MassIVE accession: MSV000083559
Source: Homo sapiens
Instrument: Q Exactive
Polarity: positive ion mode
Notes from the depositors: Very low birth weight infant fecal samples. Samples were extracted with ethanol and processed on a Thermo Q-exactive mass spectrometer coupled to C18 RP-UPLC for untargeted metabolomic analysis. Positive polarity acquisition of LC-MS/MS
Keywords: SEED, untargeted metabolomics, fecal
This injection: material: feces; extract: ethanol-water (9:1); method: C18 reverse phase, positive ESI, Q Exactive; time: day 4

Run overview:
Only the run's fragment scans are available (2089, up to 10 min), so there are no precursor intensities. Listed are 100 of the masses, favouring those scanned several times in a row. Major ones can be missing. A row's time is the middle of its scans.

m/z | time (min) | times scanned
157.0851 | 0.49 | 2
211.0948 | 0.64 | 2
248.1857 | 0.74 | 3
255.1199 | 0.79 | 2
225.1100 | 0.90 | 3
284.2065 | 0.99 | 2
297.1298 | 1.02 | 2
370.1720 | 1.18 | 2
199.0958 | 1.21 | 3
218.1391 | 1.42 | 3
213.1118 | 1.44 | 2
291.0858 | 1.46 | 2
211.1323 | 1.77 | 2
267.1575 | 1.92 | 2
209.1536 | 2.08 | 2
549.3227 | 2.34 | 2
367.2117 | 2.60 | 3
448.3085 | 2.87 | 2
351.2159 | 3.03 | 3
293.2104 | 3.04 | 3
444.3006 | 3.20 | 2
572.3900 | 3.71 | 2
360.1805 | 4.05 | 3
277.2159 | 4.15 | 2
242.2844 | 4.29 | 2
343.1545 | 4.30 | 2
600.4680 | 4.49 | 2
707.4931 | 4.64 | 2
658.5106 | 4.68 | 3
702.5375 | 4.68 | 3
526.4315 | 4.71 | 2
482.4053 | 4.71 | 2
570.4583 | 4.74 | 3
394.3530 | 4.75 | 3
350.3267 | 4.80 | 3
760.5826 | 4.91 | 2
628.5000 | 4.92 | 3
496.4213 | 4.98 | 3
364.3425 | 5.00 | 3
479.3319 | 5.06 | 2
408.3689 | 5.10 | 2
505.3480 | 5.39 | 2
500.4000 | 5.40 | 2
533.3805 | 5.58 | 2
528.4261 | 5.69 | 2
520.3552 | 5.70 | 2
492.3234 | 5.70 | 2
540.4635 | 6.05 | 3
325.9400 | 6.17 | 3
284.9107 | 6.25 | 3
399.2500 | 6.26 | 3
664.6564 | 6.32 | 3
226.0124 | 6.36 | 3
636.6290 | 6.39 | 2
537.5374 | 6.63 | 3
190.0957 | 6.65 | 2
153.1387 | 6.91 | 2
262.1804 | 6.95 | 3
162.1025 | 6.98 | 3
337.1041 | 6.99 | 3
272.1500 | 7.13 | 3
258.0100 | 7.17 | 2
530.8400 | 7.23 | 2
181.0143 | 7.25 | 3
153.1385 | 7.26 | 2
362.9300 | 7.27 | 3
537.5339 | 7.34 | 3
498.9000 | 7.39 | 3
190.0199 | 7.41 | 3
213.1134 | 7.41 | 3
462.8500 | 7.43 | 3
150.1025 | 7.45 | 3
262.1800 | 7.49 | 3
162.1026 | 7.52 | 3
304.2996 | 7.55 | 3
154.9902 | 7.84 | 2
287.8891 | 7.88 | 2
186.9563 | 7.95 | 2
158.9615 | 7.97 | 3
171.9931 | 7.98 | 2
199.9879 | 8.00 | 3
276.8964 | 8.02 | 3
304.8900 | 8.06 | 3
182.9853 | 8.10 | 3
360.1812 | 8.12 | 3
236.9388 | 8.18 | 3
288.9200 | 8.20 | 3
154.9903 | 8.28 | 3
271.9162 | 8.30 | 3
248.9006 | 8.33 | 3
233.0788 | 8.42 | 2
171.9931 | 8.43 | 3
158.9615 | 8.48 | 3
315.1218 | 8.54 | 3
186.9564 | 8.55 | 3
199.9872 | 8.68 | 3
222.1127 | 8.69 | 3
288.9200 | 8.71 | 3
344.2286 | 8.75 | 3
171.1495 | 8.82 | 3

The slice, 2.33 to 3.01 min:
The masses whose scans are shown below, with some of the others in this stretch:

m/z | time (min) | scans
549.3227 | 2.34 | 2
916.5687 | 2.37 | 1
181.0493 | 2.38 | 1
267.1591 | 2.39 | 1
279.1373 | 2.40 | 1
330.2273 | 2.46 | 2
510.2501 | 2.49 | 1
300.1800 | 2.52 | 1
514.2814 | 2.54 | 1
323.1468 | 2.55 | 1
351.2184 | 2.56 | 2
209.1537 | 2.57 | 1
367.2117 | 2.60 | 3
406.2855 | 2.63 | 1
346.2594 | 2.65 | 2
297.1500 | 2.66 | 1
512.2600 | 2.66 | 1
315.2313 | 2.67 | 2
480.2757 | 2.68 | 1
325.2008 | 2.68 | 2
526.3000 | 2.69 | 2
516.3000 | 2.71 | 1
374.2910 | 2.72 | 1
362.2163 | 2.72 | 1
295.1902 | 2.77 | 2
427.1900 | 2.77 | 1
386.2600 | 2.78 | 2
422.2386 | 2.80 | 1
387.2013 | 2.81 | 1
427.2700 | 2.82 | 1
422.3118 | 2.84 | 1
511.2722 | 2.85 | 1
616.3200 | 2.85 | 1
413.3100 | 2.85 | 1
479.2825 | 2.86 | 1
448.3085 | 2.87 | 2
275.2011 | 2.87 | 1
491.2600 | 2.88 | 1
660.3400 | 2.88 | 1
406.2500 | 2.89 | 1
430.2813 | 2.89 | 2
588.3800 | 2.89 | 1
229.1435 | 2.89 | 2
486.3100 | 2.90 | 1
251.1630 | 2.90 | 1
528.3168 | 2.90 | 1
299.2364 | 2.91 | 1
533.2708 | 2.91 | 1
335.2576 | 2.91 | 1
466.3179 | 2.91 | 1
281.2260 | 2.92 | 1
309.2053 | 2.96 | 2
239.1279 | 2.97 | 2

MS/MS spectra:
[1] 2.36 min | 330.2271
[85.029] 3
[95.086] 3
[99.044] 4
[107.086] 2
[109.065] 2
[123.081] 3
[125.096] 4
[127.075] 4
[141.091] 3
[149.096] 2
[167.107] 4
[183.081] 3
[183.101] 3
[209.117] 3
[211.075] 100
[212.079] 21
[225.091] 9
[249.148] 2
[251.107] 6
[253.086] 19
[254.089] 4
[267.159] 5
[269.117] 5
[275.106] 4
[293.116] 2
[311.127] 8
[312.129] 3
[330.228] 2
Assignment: The ion is C17H32NO5+. This scan alone may not settle the call. Some main peaks are unassigned, so the spectrum may be mixed.

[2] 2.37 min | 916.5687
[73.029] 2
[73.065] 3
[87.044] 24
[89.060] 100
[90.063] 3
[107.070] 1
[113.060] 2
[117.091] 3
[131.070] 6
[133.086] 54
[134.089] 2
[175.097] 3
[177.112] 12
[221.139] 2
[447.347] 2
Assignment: [M+NH4]+ of C40H82O21, probably OCCOCCOCCOCCOCCOCCOCCOCCOCCOCCOCCOCCOCCOCCOCCOCCOCCOCCOCCOCCO. Estimated probability 0.77. Class: Organooxygen compounds.
Annotated peaks:
- 177.112: C8H17O4+ from *CCOCCOCCOCCO
- 133.086: C6H13O3+ from *CCOCCOCCO
- 131.070: C6H11O3+
- 89.060: C4H9O2+ from *CCOCCO
- 87.044: C4H7O2+
Candidates for C40H82O21 [M+NH4]+, with the chance of each:
- OCCOCCOCCOCCOCCOCCOCCOCCOCCOCCOCCOCCOCCOCCOCCOCCOCCOCCOCCOCCO: 77%
- other: 23%

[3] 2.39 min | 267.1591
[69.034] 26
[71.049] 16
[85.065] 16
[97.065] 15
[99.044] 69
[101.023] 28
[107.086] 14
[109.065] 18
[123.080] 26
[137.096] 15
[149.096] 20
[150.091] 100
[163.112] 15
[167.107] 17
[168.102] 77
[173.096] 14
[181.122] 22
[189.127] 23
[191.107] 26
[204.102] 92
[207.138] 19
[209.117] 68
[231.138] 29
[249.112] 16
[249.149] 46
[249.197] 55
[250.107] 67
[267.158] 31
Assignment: The ion is C15H23O4+. Estimated probability 1.00.
Annotated peaks:
- 267.158: precursor
- 249.149: C15H21O3+ (loss of H2O)
- 231.138: C15H19O2+ (loss of 2 H2O)
- 209.117: C12H17O3+ (loss of C3H6O)
- 207.138: C13H19O2+ (loss of C2H4O2)
- 191.107: C12H15O2+ (loss of C3H8O2)
- 189.127: C13H17O+ (loss of C2H6O3)
- 181.122: C11H17O2+ (loss of C4H6O2)
- 173.096: C12H13O+
- 167.107: C10H15O2+
- 163.112: C11H15O+
- 149.096: C10H13O+
- 137.096: C9H13O+
- 123.080: C8H11O+
- 109.065: C7H9O+
- 107.086: C8H11+
- 101.023: C4H5O3+
- 99.044: C5H7O2+
- 97.065: C6H9O+
- 85.065: C5H9O+
- 71.049: C4H7O+
- 69.034: C4H5O+

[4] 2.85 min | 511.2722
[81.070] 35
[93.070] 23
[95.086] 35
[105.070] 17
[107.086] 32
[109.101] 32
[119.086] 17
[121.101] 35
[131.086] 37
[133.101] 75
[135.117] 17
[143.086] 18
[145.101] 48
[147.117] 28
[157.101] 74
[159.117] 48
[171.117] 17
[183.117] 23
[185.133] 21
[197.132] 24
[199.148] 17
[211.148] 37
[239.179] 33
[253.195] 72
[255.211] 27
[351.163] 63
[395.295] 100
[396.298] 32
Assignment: Ion C27H43O7S+, likely [M+H]+ of C27H42O7S; structure open. Estimated probability 0.75. Class: Steroids and steroid derivatives.
Annotated peaks:
- 351.163: C19H27O4S+
- 255.211: C19H27+
- 253.195: C19H25+
- 239.179: C18H23+
- 211.148: C16H19+
- 199.148: C15H19+
- 197.132: C15H17+
- 185.133: C14H17+
- 183.117: C14H15+
- 171.117: C13H15+
- 159.117: C12H15+
- 157.101: C12H13+
- 147.117: C11H15+
- 145.101: C11H13+
- 143.086: C11H11+
- 135.117: C10H15+
- 133.101: C10H13+
- 131.086: C10H11+
- 119.086: C9H11+
- 109.101: C8H13+
- 107.086: C8H11+
- 105.070: C8H9+
- 95.086: C7H11+
- 93.070: C7H9+
- 81.070: C6H9+

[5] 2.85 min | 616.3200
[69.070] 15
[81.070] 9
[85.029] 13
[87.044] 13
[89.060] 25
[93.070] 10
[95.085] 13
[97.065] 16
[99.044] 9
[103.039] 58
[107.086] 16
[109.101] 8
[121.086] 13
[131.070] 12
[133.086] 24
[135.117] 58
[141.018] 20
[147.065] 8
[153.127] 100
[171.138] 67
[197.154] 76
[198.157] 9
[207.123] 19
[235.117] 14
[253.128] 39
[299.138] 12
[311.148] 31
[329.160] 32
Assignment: By mass alone: 135.117 C10H15+, 109.101 C8H13+, 107.086 C8H11+, 103.039 C4H7O3+, 95.085 C7H11+, 93.070 C7H9+, 89.060 C4H9O2+, 87.044 C4H7O2+, 85.029 C4H5O2+, 81.070 C6H9+, 69.070 C5H9+. Often a marker: 89.060 (polyethylene glycol unit); isomers are possible. Candidate ion formulas, none certain: C26H50NO15+, score 0.23.

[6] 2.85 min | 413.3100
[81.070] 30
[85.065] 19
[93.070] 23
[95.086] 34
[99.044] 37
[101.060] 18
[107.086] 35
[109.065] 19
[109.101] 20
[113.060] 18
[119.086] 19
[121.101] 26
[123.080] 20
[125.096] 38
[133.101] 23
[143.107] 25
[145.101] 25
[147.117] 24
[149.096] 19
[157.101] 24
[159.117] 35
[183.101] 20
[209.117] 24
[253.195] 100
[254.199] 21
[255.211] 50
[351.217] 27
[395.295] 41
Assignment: By mass alone: 159.117 C12H15+, 157.101 C12H13+, 147.117 C11H15+, 145.101 C11H13+, 133.101 C10H13+, 119.086 C9H11+, 109.101 C8H13+, 107.086 C8H11+, 95.086 C7H11+, 93.070 C7H9+, 81.070 C6H9+.

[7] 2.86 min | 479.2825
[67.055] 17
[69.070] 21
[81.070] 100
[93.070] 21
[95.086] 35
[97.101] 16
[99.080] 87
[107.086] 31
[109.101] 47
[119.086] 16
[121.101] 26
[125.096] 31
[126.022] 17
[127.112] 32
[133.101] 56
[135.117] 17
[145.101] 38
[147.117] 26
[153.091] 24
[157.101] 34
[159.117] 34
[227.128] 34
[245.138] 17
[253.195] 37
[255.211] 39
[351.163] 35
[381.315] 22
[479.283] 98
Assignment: Best ion formula, uncertain: C27H43O5S+. Estimated probability 0.56.
Annotated peaks:
- 479.283: precursor
- 381.315: C27H41O+ (loss of H2O4S)
- 351.163: C19H27O4S+
- 255.211: C19H27+
- 253.195: C19H25+
- 245.138: C12H21O5+
- 227.128: C12H19O4+
- 159.117: C12H15+
- 157.101: C12H13+
- 153.091: C9H13O2+
- 147.117: C11H15+
- 145.101: C11H13+
- 135.117: C10H15+
- 133.101: C10H13+
- 127.112: C8H15O+
- 125.096: C8H13O+
- 119.086: C9H11+
- 109.101: C8H13+
- 107.086: C8H11+
- 99.080: C6H11O+
- 97.101: C7H13+
- 95.086: C7H11+
- 93.070: C7H9+
- 81.070: C6H9+
- 69.070: C5H9+
- 67.055: C5H7+

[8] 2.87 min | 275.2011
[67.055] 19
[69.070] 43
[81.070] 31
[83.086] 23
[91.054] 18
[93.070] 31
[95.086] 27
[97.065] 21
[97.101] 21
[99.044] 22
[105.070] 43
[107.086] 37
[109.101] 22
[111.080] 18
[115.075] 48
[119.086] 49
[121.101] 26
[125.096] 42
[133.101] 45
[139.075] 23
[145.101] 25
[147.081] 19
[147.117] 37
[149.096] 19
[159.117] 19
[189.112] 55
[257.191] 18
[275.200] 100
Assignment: The ion is C18H27O2+. Estimated probability 0.99. Class: Fatty Acyls.
Annotated peaks:
- 275.200: precursor
- 257.191: C18H25O+ (loss of H2O)
- 159.117: C12H15+
- 149.096: C10H13O+
- 147.117: C11H15+
- 147.081: C10H11O+
- 145.101: C11H13+
- 139.075: C8H11O2+
- 133.101: C10H13+
- 125.096: C8H13O+
- 119.086: C9H11+
- 115.075: C6H11O2+
- 111.080: C7H11O+
- 109.101: C8H13+
- 107.086: C8H11+
- 105.070: C8H9+
- 99.044: C5H7O2+
- 97.101: C7H13+
- 97.065: C6H9O+
- 95.086: C7H11+
- 93.070: C7H9+
- 91.054: C7H7+
- 83.086: C6H11+
- 81.070: C6H9+
- 69.070: C5H9+
- 67.055: C5H7+

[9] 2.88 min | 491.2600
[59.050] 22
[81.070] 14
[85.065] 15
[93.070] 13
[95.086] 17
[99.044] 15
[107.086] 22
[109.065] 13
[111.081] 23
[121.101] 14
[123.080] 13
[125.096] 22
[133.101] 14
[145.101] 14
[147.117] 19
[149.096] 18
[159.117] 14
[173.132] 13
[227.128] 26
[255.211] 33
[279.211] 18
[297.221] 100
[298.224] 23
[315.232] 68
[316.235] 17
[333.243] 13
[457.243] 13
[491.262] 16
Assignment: The ion is C27H39O8+. Estimated probability 0.94. Class: Steroids and steroid derivatives.
Annotated peaks:
- 491.262: precursor
- 333.243: C21H33O3+
- 315.232: C21H31O2+
- 297.221: C21H29O+
- 279.211: C21H27+
- 255.211: C19H27+
- 227.128: C12H19O4+
- 173.132: C13H17+
- 159.117: C12H15+
- 149.096: C10H13O+
- 147.117: C11H15+
- 145.101: C11H13+
- 133.101: C10H13+
- 125.096: C8H13O+
- 123.080: C8H11O+
- 111.081: C7H11O+
- 109.065: C7H9O+
- 107.086: C8H11+
- 99.044: C5H7O2+
- 95.086: C7H11+
- 93.070: C7H9+
- 85.065: C5H9O+
- 81.070: C6H9+
- 59.050: C3H7O+

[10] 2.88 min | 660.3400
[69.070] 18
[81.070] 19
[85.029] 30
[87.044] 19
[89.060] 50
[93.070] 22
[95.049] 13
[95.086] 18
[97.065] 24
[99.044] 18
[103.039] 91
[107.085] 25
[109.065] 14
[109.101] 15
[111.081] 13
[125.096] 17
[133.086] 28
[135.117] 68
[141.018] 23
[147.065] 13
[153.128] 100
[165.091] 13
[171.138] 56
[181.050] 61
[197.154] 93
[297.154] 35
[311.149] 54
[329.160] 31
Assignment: By mass alone: 135.117 C10H15+, 109.101 C8H13+, 107.085 C8H11+, 103.039 C4H7O3+, 95.086 C7H11+, 93.070 C7H9+, 89.060 C4H9O2+, 87.044 C4H7O2+, 85.029 C4H5O2+, 81.070 C6H9+, 69.070 C5H9+. Often a marker: 89.060 (polyethylene glycol unit); isomers are possible. Candidate ion formulas, none certain: C35H50NO11+, score 0.12.

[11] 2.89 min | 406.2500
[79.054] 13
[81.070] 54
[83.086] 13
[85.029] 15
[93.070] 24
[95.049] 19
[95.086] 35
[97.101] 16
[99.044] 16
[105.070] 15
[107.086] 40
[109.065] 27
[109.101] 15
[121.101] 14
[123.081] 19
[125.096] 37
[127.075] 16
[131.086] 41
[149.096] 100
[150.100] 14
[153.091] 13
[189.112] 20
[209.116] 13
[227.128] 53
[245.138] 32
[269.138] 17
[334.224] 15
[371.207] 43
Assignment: By mass alone: 131.086 C10H11+, 109.101 C8H13+, 107.086 C8H11+, 105.070 C8H9+, 97.101 C7H13+, 95.086 C7H11+, 93.070 C7H9+, 85.029 C4H5O2+, 83.086 C6H11+, 81.070 C6H9+, 79.054 C6H7+.

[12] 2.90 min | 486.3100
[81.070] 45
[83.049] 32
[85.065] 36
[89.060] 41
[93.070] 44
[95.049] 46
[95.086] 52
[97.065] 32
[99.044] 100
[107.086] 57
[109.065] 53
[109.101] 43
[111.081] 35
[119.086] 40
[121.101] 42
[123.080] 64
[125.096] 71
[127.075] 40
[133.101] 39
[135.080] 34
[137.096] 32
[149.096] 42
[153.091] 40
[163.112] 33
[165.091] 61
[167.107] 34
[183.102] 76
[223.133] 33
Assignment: By mass alone: 133.101 C10H13+, 119.086 C9H11+, 109.101 C8H13+, 107.086 C8H11+, 95.086 C7H11+, 93.070 C7H9+, 89.060 C4H9O2+, 81.070 C6H9+. Often a marker: 89.060 (polyethylene glycol unit); isomers are possible.

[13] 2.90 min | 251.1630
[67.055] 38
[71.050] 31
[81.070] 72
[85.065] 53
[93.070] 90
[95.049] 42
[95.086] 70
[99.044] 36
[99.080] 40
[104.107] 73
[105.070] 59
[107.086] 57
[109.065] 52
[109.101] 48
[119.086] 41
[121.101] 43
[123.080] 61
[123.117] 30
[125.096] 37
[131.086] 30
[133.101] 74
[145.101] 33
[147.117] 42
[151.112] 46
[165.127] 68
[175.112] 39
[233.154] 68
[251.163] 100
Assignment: The ion is C15H23O3+. Estimated probability 1.00.
Annotated peaks:
- 251.163: precursor
- 233.154: C15H21O2+ (loss of H2O)
- 175.112: C12H15O+ (loss of C3H8O2)
- 165.127: C11H17O+ (loss of C4H6O2)
- 151.112: C10H15O+
- 147.117: C11H15+
- 145.101: C11H13+
- 133.101: C10H13+
- 131.086: C10H11+
- 125.096: C8H13O+
- 123.117: C9H15+
- 123.080: C8H11O+
- 119.086: C9H11+
- 109.101: C8H13+
- 109.065: C7H9O+
- 107.086: C8H11+
- 105.070: C8H9+
- 99.080: C6H11O+
- 99.044: C5H7O2+
- 95.086: C7H11+
- 95.049: C6H7O+
- 93.070: C7H9+
- 85.065: C5H9O+
- 81.070: C6H9+
- 71.050: C4H7O+
- 67.055: C5H7+

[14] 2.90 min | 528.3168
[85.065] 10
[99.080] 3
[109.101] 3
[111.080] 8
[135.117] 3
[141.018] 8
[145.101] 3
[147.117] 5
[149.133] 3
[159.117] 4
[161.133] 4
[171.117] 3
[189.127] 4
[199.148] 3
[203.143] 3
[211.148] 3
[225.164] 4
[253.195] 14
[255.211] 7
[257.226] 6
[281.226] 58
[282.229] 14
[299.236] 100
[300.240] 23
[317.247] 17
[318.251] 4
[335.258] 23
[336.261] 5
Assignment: Ion C27H46NO9+, likely [M+NH4]+ of C27H42O9; structure open. Estimated probability 0.95. Class: Steroids and steroid derivatives.
Annotated peaks:
- 335.258: C21H35O3+
- 317.247: C21H33O2+
- 299.236: C21H31O+
- 281.226: C21H29+
- 257.226: C19H29+
- 255.211: C19H27+
- 253.195: C19H25+
- 189.127: C13H17O+
- 161.133: C12H17+
- 147.117: C11H15+
- 141.018: C6H5O4+
- 111.080: C7H11O+
- 85.065: C5H9O+

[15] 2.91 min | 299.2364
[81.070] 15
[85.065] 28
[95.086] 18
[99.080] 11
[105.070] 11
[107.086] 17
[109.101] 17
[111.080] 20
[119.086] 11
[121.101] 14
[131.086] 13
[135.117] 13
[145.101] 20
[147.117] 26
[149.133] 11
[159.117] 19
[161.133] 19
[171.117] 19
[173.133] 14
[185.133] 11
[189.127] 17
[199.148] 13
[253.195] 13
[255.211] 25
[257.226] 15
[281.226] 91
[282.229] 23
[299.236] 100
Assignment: The ion is C21H31O+. Estimated probability 1.00. Class: Steroids and steroid derivatives.
Annotated peaks:
- 299.236: precursor
- 281.226: C21H29+ (loss of H2O)
- 257.226: C19H29+ (loss of C2H2O)
- 255.211: C19H27+ (loss of C2H4O)
- 253.195: C19H25+ (loss of C2H6O)
- 199.148: C15H19+
- 189.127: C13H17O+
- 185.133: C14H17+
- 173.133: C13H17+
- 171.117: C13H15+
- 161.133: C12H17+
- 159.117: C12H15+
- 149.133: C11H17+
- 147.117: C11H15+
- 145.101: C11H13+
- 135.117: C10H15+
- 131.086: C10H11+
- 119.086: C9H11+
- 111.080: C7H11O+
- 109.101: C8H13+
- 107.086: C8H11+
- 105.070: C8H9+
- 99.080: C6H11O+
- 95.086: C7H11+
- 85.065: C5H9O+
- 81.070: C6H9+

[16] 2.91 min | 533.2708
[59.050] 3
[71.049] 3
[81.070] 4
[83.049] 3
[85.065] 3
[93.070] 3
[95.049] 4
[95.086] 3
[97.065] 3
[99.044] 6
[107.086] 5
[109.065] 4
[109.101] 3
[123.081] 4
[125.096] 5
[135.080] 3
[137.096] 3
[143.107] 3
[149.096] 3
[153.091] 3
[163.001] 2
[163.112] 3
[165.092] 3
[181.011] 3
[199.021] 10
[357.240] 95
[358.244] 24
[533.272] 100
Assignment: Appears at about the same time as scan 14, and the two masses fit one molecule, C27H42O9, as [M+NH4]+ there and [M+Na]+ here. The ion is then C27H42NaO9+.
Annotated peaks:
- 533.272: precursor
- 357.240: C21H34NaO3+
- 199.021: C6H8NaO6+
- 125.096: C8H13O+
- 107.086: C8H11+
- 99.044: C5H7O2+
- 81.070: C6H9+

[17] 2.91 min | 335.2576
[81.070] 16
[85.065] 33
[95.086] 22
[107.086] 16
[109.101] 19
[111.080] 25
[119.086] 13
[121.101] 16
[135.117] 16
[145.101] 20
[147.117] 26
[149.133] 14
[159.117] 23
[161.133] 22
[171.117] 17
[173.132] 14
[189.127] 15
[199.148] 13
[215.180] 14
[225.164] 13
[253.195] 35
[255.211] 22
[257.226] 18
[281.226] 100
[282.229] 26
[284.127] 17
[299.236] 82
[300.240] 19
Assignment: Level 3: related to the [M+H-H2O]+ ion of aphidicolin, CC1(CO)C(O)CCC2(C)C1CCC1CC3CC12CCC3(O)CO, with +CH2 (+14.0157 Da). 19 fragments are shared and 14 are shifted. Ion formula C21H35O3+. The scaffold is a hypothesis.
Annotated peaks:
- 299.236: C21H31O+ (loss of 2 H2O)
- 281.226: C21H29+ (loss of 3 H2O)
- 257.226: C19H29+ (loss of C2H6O3)
- 255.211: C19H27+
- 253.195: C19H25+
- 215.180: C16H23+
- 189.127: C13H17O+
- 173.132: C13H17+
- 171.117: C13H15+
- 161.133: C12H17+
- 159.117: C12H15+
- 149.133: C11H17+
- 147.117: C11H15+
- 145.101: C11H13+
- 135.117: C10H15+
- 119.086: C9H11+
- 109.101: C8H13+
- 107.086: C8H11+
- 95.086: C7H11+
- 81.070: C6H9+

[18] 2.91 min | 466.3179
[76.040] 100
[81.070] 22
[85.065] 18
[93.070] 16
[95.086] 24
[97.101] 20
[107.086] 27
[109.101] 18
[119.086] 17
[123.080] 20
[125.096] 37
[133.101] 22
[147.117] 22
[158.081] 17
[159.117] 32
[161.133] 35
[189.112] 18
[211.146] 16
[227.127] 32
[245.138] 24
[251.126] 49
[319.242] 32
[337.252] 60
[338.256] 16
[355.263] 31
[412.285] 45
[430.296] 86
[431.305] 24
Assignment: [M+H]+ of C26H43NO6. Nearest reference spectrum glycocholic acid, CC(CCC(=O)NCC(=O)O)C1CCC2C3C(O)CC4CC(O)CCC4(C)C3CC(O)C12C; the fit is partial, so an isomer is as likely. Ambiguous: glycohyocholic acid (CC(CCC(=O)NCC(=O)O)C1CCC2C3C(O)C(O)C4CC(O)CCC4(C)C3CCC12C) fits too. Compound class: Lipids and lipid-like molecules / Steroids and steroid derivatives.
Annotated peaks:
- 430.296: C26H40NO4+ (loss of 2 H2O)
- 412.285: C26H38NO3+ (loss of 3 H2O)
- 337.252: C24H33O+
- 319.242: C24H31+
- 161.133: C12H17+
- 159.117: C12H15+
- 158.081: C7H12NO3+
- 147.117: C11H15+
- 133.101: C10H13+
- 123.080: C8H11O+
- 119.086: C9H11+
- 109.101: C8H13+
- 107.086: C8H11+
- 95.086: C7H11+
- 93.070: C7H9+
- 85.065: C5H9O+
- 81.070: C6H9+
- 76.040: C2H6NO2+

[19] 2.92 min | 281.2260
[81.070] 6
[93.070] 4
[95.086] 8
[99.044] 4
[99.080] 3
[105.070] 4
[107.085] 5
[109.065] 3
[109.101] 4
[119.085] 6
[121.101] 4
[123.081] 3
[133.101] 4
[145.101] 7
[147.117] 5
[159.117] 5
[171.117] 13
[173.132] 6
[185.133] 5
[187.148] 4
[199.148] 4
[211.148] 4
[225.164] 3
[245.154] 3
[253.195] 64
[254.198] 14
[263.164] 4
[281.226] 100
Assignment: Best ion formula, uncertain: C21H29+. Estimated probability 0.74.
Annotated peaks:
- 281.226: precursor
- 253.195: C19H25+ (loss of C2H4)
- 225.164: C17H21+ (loss of C4H8)
- 211.148: C16H19+ (loss of C5H10)
- 199.148: C15H19+ (loss of C6H10)
- 187.148: C14H19+ (loss of C7H10)
- 185.133: C14H17+ (loss of C7H12)
- 173.132: C13H17+
- 171.117: C13H15+
- 159.117: C12H15+
- 147.117: C11H15+
- 145.101: C11H13+
- 133.101: C10H13+
- 119.085: C9H11+
- 109.101: C8H13+
- 107.085: C8H11+
- 105.070: C8H9+
- 95.086: C7H11+
- 93.070: C7H9+
- 81.070: C6H9+

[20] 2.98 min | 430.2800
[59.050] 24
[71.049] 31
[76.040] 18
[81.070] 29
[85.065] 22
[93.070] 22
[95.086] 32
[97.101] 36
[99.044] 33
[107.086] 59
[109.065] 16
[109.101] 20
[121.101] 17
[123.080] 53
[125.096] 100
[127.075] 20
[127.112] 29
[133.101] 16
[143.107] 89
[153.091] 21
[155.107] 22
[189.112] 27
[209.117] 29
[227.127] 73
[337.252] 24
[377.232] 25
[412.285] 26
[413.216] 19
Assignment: Ion C22H40NO7+, likely [M+NH4]+ of C22H36O7; structure open. Estimated probability 0.92.
Annotated peaks:
- 377.232: C22H33O5+ (loss of 2 H2O + NH3)
- 227.127: C12H19O4+
- 209.117: C12H17O3+
- 189.112: C9H17O4+
- 155.107: C9H15O2+
- 153.091: C9H13O2+
- 143.107: C8H15O2+
- 133.101: C10H13+
- 127.112: C8H15O+
- 127.075: C7H11O2+
- 125.096: C8H13O+
- 123.080: C8H11O+
- 109.101: C8H13+
- 109.065: C7H9O+
- 107.086: C8H11+
- 99.044: C5H7O2+
- 97.101: C7H13+
- 95.086: C7H11+
- 93.070: C7H9+
- 85.065: C5H9O+
- 81.070: C6H9+
- 71.049: C4H7O+
- 59.050: C3H7O+

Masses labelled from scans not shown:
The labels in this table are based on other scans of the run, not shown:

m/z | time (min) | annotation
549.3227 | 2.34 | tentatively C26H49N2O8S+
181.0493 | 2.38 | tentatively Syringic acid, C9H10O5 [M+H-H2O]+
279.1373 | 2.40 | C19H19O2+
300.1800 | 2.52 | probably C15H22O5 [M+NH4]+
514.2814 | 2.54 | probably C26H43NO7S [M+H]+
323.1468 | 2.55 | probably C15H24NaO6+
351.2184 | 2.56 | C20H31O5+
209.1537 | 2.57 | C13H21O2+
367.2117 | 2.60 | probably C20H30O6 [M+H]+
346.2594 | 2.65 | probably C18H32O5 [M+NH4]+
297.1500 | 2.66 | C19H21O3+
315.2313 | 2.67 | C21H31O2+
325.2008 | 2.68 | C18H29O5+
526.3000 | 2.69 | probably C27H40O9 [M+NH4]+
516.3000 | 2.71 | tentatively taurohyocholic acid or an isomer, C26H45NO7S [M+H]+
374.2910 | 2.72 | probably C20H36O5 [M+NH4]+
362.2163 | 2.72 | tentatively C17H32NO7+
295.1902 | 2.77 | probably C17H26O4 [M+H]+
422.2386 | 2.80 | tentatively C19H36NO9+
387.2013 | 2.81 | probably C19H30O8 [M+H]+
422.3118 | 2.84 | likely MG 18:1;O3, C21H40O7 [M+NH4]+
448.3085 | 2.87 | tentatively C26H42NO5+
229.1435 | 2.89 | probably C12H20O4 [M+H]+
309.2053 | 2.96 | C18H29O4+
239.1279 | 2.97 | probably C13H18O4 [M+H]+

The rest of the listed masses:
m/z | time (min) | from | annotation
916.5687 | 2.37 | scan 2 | likely OCCOCCOCCOCCOCCOCCOCCOCCOCCOCCOCCOCCOCCOCCOCCOCCOCCOCCOCCOCCO, C40H82O21 [M+NH4]+, usually a lab contaminant
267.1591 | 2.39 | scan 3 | C15H23O4+
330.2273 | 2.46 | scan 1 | probably C17H32NO5+ (the spectrum may be mixed)
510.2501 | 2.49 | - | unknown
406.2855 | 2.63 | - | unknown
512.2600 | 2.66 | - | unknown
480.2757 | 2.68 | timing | probably [M+H-2H2O]+ of the molecule that gives 516.3000 (tentatively taurohyocholic acid or an isomer)
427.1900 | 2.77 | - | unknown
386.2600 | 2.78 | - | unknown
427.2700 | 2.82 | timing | probably [M+Na]+ of the molecule that gives 422.3118 (likely MG 18:1;O3)
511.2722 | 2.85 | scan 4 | probably C27H42O7S [M+H]+
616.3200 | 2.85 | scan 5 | unknown
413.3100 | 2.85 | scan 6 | unknown
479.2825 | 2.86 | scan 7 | tentatively C27H43O5S+
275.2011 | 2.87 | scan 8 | C18H27O2+
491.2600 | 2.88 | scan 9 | C27H39O8+
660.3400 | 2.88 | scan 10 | unknown
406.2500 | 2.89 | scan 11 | unknown
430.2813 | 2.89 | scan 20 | probably C22H36O7 [M+NH4]+
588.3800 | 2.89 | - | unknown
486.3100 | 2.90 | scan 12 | unknown
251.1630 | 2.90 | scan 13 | C15H23O3+
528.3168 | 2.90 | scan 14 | probably C27H42O9 [M+NH4]+
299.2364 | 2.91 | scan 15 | C21H31O+
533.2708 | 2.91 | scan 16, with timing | probably [M+Na]+ of the molecule that gives 528.3168 (C27H42O9)
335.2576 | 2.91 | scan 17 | C21H35O3+
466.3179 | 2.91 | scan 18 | tentatively glycocholic acid or an isomer, C26H43NO6 [M+H]+
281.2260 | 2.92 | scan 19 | tentatively C21H29+

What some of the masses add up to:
- At 2.71 min, 2 masses probably come from one molecule, tentatively taurohyocholic acid or an isomer (C26H45NO7S): 516.3000 [M+H]+ and 480.2757 [M+H-2H2O]+.
- At 2.84 min, 2 masses probably come from one molecule, likely MG 18:1;O3 (C21H40O7): 422.3118 [M+NH4]+ and 427.2700 [M+Na]+.
- At 2.90 min, 2 masses probably come from one molecule, C27H42O9: 528.3168 [M+NH4]+ and 533.2708 [M+Na]+.